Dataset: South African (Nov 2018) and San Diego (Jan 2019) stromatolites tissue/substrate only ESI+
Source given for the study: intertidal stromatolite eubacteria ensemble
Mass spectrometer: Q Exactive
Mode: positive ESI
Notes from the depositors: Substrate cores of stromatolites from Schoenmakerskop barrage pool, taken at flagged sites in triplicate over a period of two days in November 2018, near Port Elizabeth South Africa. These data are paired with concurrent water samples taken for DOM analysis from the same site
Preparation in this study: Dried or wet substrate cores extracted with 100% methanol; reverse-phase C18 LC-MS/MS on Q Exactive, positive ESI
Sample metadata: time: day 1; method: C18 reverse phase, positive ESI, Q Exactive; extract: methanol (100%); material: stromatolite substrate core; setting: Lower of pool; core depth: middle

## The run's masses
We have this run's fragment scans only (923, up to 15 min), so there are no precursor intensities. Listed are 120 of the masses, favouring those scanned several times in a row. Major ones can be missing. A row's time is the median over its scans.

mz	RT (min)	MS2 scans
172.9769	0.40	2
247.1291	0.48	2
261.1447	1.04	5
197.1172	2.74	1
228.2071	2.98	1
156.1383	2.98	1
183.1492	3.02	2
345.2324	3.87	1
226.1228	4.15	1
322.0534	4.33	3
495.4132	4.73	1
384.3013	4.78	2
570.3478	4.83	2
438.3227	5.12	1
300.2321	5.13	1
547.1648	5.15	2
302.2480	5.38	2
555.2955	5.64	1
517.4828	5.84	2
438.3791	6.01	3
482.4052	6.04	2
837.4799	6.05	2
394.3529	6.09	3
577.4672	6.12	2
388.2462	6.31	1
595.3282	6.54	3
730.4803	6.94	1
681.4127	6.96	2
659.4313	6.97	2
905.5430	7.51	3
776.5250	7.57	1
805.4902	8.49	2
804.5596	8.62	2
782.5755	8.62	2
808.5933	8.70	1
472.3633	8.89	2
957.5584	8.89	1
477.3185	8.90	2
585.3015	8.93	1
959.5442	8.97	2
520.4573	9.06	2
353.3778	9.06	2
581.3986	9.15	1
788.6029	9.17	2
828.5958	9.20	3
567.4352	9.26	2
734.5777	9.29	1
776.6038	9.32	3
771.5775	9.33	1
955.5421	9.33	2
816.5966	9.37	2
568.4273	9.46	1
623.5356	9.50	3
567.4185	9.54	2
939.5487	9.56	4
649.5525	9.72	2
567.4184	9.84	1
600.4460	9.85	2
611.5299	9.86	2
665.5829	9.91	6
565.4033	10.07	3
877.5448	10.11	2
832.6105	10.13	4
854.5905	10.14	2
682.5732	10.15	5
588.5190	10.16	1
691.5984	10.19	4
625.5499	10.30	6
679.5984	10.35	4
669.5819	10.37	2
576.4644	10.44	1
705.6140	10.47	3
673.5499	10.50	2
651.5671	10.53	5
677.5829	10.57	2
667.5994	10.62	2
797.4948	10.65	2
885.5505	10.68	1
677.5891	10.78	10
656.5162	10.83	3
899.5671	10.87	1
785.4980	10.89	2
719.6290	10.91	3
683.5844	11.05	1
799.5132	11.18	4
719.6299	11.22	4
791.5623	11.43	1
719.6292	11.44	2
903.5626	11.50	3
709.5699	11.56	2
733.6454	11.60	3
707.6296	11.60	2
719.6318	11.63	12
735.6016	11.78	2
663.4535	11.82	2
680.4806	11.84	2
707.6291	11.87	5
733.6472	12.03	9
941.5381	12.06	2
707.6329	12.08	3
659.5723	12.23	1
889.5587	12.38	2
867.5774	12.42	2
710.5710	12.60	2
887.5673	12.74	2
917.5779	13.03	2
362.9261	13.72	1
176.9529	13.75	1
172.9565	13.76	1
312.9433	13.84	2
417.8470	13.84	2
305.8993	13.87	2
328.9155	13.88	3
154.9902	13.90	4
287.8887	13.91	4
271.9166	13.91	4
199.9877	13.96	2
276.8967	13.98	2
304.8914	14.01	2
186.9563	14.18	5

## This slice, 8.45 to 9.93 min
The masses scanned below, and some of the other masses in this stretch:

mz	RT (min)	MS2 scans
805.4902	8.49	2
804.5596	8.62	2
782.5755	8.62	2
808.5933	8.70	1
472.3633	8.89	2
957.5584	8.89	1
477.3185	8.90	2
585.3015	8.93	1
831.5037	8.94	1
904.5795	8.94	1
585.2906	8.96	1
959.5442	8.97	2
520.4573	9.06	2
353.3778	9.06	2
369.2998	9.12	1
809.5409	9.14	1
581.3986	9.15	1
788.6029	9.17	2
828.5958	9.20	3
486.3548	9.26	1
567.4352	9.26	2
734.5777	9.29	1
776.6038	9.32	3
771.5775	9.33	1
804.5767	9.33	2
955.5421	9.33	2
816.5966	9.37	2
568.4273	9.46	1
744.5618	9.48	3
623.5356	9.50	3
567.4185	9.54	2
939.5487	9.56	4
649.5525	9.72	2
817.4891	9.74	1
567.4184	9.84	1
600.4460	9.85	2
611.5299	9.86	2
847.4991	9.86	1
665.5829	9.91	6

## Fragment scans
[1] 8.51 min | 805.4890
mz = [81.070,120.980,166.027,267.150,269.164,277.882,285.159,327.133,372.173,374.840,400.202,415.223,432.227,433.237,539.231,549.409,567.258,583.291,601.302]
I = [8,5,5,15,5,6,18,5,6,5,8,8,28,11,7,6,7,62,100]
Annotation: Likely formula C49H64N4O6 ([M+H]+, ion C49H65N4O6+). Confidence 0.92.
Fragment ions: 81.070 = C6H9+ | 267.150 = C17H19N2O+ | 269.164 = C17H21N2O+ | 285.159 = C17H21N2O2+ | 327.133 = C18H19N2O4+ | 372.173 = C28H22N+ | 400.202 = C25H26N3O2+ | 415.223 = C23H31N2O5+ | 432.227 = C26H30N3O3+ | 539.231 = C31H31N4O5+ | 549.409 = C40H53O+ | 567.258 = C33H35N4O5+ | 583.291 = C34H39N4O5+ | 601.302 = C34H41N4O6+

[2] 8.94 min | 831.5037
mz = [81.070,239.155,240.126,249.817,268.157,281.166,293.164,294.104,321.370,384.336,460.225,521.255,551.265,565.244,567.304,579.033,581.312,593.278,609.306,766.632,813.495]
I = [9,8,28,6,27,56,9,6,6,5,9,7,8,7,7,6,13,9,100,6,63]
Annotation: Neutral losses: H2O to 813.495. Small ions: 81.070 C6H9+. No confident formula. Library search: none.

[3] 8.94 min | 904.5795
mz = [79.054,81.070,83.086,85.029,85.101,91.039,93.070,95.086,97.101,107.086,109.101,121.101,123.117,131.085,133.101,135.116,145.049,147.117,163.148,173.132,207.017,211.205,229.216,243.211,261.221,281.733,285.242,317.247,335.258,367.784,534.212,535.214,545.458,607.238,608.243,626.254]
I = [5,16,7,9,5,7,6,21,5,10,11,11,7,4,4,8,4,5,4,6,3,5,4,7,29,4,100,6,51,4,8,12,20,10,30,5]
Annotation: Small ions: 173.132 C13H17+, 147.117 C11H15+, 135.116 C10H15+, 123.117 C9H15+, 121.101 C9H13+, 109.101 C8H13+, 107.086 C8H11+, 95.086 C7H11+, 93.070 C7H9+, 91.039 C3H7O3+, 85.029 C4H5O2+, 83.086 C6H11+, 81.070 C6H9+, 79.054 C6H7+. No confident formula. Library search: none.

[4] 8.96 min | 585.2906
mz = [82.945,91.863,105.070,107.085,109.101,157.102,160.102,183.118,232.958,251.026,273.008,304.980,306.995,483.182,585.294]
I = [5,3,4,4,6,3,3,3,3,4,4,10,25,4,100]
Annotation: Small ions: 157.102 C12H13+, 109.101 C8H13+, 107.085 C8H11+, 105.070 C8H9+. No confident formula. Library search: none.

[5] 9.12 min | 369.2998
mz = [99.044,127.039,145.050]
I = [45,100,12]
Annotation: Likely formula C22H40O4 ([M+H]+, ion C22H41O4+). Confidence 0.97.
Fragment ions: 99.044 = C5H7O2+ | 127.039 = C6H7O3+ | 145.050 = C6H9O4+

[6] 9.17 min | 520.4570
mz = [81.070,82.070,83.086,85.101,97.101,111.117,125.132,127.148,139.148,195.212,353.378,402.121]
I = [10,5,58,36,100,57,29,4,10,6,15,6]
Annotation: Likely formula C29H58O6 ([M+NH4]+, ion C29H62NO6+). Confidence 0.94.
Fragment ions: 81.070 = C6H9+ | 83.086 = C6H11+ | 85.101 = C6H13+ | 97.101 = C7H13+ | 111.117 = C8H15+ | 125.132 = C9H17+ | 127.148 = C9H19+ | 139.148 = C10H19+ | 195.212 = C14H27+ | 353.378 = C24H49O+

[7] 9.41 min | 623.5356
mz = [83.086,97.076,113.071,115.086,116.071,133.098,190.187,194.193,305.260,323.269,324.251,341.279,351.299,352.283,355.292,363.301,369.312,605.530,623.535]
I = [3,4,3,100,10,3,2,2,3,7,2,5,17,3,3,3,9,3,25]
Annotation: Likely formula C37H70N2O5 ([M+H]+, ion C37H71N2O5+). Confidence 0.96.
Fragment ions: 115.086 = C5H11N2O+ | 116.071 = C5H10NO2+ | 323.269 = C19H35N2O2+ | 341.279 = C19H37N2O3+ | 351.299 = C21H39N2O2+ | 369.312 = C21H41N2O3+ | 623.535 = C37H71N2O5+ (precursor)

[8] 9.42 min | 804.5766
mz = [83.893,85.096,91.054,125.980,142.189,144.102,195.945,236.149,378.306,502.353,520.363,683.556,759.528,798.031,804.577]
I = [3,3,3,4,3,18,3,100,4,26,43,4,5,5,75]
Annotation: DGTS or DGTA betaine lipid; DGTS 40:10; C50H77NO7; [M+H]+.
Fragment ions: 144.102 = C7H14NO2+ | 236.149 = C10H22NO5+ | 502.353 = C30H48NO5+ | 520.363 = C30H50NO6+ | 804.577 = C50H78NO7+ (precursor)

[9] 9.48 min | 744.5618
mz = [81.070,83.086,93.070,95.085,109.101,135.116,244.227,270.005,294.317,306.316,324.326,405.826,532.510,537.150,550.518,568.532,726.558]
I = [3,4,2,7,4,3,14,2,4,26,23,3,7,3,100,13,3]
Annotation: Likely formula C41H77NO10 ([M+H]+, ion C41H78NO10+). Confidence 0.94.
Fragment ions: 83.086 = C6H11+ | 95.085 = C7H11+ | 109.101 = C8H13+ | 244.227 = C14H30NO2+ | 306.316 = C21H40N+ | 324.326 = C21H42NO+ | 532.510 = C35H66NO2+ | 550.518 = C35H68NO3+ | 568.532 = C35H70NO4+
Candidates for C41H77NO10 [M+H]+, with the chance of each: CCCCCCCCCCCCC(O)C(=O)NC(COC1OC(C(=O)O)C(O)C(O)C1O)C(O)CCCCCCCCCC1CC1CCCCCC (50%) | other (50%)

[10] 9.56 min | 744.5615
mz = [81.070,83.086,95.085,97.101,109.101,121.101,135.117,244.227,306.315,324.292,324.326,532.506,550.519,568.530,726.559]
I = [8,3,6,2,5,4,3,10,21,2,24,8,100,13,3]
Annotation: Likely formula C41H77NO10 ([M+H]+, ion C41H78NO10+). Confidence 0.94.
Fragment ions: 81.070 = C6H9+ | 95.085 = C7H11+ | 109.101 = C8H13+ | 244.227 = C14H30NO2+ | 306.315 = C21H40N+ | 324.326 = C21H42NO+ | 532.506 = C35H66NO2+ | 550.519 = C35H68NO3+ | 568.530 = C35H70NO4+
Candidates for C41H77NO10 [M+H]+, with the chance of each: CCCCCCCCCCCCC(O)C(=O)NC(COC1OC(C(=O)O)C(O)C(O)C1O)C(O)CCCCCCCCCC1CC1CCCCCC (50%) | other (50%)

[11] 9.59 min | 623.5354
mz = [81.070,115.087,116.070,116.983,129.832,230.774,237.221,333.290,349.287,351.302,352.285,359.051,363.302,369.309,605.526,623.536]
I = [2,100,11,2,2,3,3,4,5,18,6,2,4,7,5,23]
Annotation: Likely formula C37H70N2O5 ([M+H]+, ion C37H71N2O5+). Confidence 0.98. Class: Carboxylic acids and derivatives.
Fragment ions: 115.087 = C5H11N2O+ | 116.070 = C5H10NO2+ | 351.302 = C21H39N2O2+ | 352.285 = C21H38NO3+ | 369.309 = C21H41N2O3+ | 605.526 = C37H69N2O4+ (H2O lost) | 623.536 = C37H71N2O5+ (precursor)

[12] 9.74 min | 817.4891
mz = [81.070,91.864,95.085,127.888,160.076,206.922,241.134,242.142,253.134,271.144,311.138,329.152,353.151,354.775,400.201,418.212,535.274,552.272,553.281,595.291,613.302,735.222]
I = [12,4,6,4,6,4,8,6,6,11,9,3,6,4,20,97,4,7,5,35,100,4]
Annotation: Small ions: 95.085 C7H11+, 81.070 C6H9+. No confident formula. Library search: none.

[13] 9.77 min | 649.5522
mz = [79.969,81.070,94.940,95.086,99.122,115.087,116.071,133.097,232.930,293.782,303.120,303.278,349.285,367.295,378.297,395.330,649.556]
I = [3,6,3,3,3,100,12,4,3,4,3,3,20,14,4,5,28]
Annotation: Likely formula C39H72N2O5 ([M+H]+, ion C39H73N2O5+). Confidence 0.98. Class: Fatty Acyls.
Fragment ions: 81.070 = C6H9+ | 115.087 = C5H11N2O+ | 116.071 = C5H10NO2+ | 133.097 = C5H13N2O2+ | 349.285 = C21H37N2O2+ | 367.295 = C21H39N2O3+ | 649.556 = C39H73N2O5+ (precursor)

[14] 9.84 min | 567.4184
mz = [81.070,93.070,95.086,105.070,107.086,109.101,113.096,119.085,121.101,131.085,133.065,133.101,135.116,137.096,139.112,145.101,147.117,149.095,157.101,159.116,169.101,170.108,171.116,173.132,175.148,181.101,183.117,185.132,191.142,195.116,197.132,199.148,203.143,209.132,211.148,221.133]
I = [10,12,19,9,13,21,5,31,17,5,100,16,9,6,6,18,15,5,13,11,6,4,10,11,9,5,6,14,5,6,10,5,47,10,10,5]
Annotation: Likely formula C40H54O2 ([M+H]+, ion C40H55O2+). Confidence 0.94.
Fragment ions: 81.070 = C6H9+ | 93.070 = C7H9+ | 95.086 = C7H11+ | 105.070 = C8H9+ | 107.086 = C8H11+ | 109.101 = C8H13+ | 113.096 = C7H13O+ | 119.085 = C9H11+ | 121.101 = C9H13+ | 131.085 = C10H11+ | 133.065 = C9H9O+ | 133.101 = C10H13+ | 135.116 = C10H15+ | 137.096 = C9H13O+ | 139.112 = C9H15O+ | 145.101 = C11H13+ | 147.117 = C11H15+ | 149.095 = C10H13O+ | 157.101 = C12H13+ | 159.116 = C12H15+ | 169.101 = C13H13+ | 171.116 = C13H15+ | 173.132 = C13H17+ | 175.148 = C13H19+ | 181.101 = C14H13+ | 183.117 = C14H15+ | 185.132 = C14H17+ | 191.142 = C13H19O+ | 195.116 = C15H15+ | 197.132 = C15H17+ | 199.148 = C15H19+ | 203.143 = C14H19O+ | 209.132 = C16H17+ | 211.148 = C16H19+ | 221.133 = C17H17+
Candidates for C40H54O2 [M+H]+, with the chance of each: 3'-Hydroxyechinenone, CC(C=CC=C(C)C=CC1=C(C)CC(O)CC1(C)C)=CC=CC=C(C)C=CC=C(C)C=CC1=C(C)C(=O)CCC1(C)C (17%) | 4'-hydroxyechinenone, CC(C=CC=C(C)C=CC1=C(C)C(=O)CCC1(C)C)=CC=CC=C(C)C=CC=C(C)C=CC1=C(C)C(O)CCC1(C)C (10%) | CC(C=CC=C(C)C=CC1=C(C)C(=O)CCC1(C)C)=CC=CC=C(C)C=CC=C(C)C=CC1=C(C)CCC(O)C1(C)C (4%) | other (69%)

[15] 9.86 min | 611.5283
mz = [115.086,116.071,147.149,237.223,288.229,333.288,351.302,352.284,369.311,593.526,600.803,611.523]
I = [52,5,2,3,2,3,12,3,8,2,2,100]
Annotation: Small ions: 116.071 C5H10NO2+, 115.086 C5H11N2O+. Ranked ion formulas (unconfirmed): C36H72N2O3P+, score 0.84. Top candidate: [M+H]+ of C36H71N2O3P. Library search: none.

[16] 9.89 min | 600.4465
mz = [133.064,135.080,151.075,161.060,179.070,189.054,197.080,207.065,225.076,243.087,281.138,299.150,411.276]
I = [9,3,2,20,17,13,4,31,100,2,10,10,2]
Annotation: Likely formula C33H58O8 ([M+NH4]+, ion C33H62NO8+). Confidence 0.82. Class: Carboxylic acids and derivatives.
Fragment ions: 133.064 = C9H9O+ | 161.060 = C10H9O2+ | 179.070 = C10H11O3+ | 189.054 = C11H9O3+ | 197.080 = C10H13O4+ | 207.065 = C11H11O4+ | 225.076 = C11H13O5+ | 281.138 = C15H21O5+ | 299.150 = C15H23O6+

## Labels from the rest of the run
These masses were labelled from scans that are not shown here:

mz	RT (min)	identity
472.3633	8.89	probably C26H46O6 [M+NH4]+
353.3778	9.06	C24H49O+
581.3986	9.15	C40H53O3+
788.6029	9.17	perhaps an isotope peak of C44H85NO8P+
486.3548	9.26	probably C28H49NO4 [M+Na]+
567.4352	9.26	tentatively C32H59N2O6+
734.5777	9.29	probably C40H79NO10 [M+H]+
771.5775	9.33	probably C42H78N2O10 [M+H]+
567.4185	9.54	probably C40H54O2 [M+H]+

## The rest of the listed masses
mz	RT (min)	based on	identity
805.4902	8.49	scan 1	probably C49H64N4O6 [M+H]+
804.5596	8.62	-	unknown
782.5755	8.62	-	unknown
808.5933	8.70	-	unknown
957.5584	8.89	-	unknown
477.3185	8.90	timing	probably [M+Na]+ of the molecule that gives 472.3633 (C26H46O6)
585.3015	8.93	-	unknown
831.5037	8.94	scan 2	unknown
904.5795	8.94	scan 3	unknown
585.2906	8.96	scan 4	unknown
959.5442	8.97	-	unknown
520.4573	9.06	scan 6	probably C29H58O6 [M+NH4]+
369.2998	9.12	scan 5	probably C22H40O4 [M+H]+
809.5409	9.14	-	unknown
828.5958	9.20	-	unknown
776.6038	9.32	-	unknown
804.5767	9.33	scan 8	DGTS 40:10, C50H77NO7 [M+H]+
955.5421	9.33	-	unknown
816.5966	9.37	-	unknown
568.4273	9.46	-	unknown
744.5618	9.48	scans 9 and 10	probably C41H77NO10 [M+H]+
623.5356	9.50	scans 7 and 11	probably C37H70N2O5 [M+H]+
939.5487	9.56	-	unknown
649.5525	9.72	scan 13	probably C39H72N2O5 [M+H]+
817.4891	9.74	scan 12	unknown
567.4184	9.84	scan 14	probably C40H54O2 [M+H]+
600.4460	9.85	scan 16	probably C33H58O8 [M+NH4]+
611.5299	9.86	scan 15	unknown
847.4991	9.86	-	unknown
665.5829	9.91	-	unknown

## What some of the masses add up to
- At 8.89 min, 2 masses probably come from one molecule, C26H46O6: 472.3633 [M+NH4]+ and 477.3185 [M+Na]+.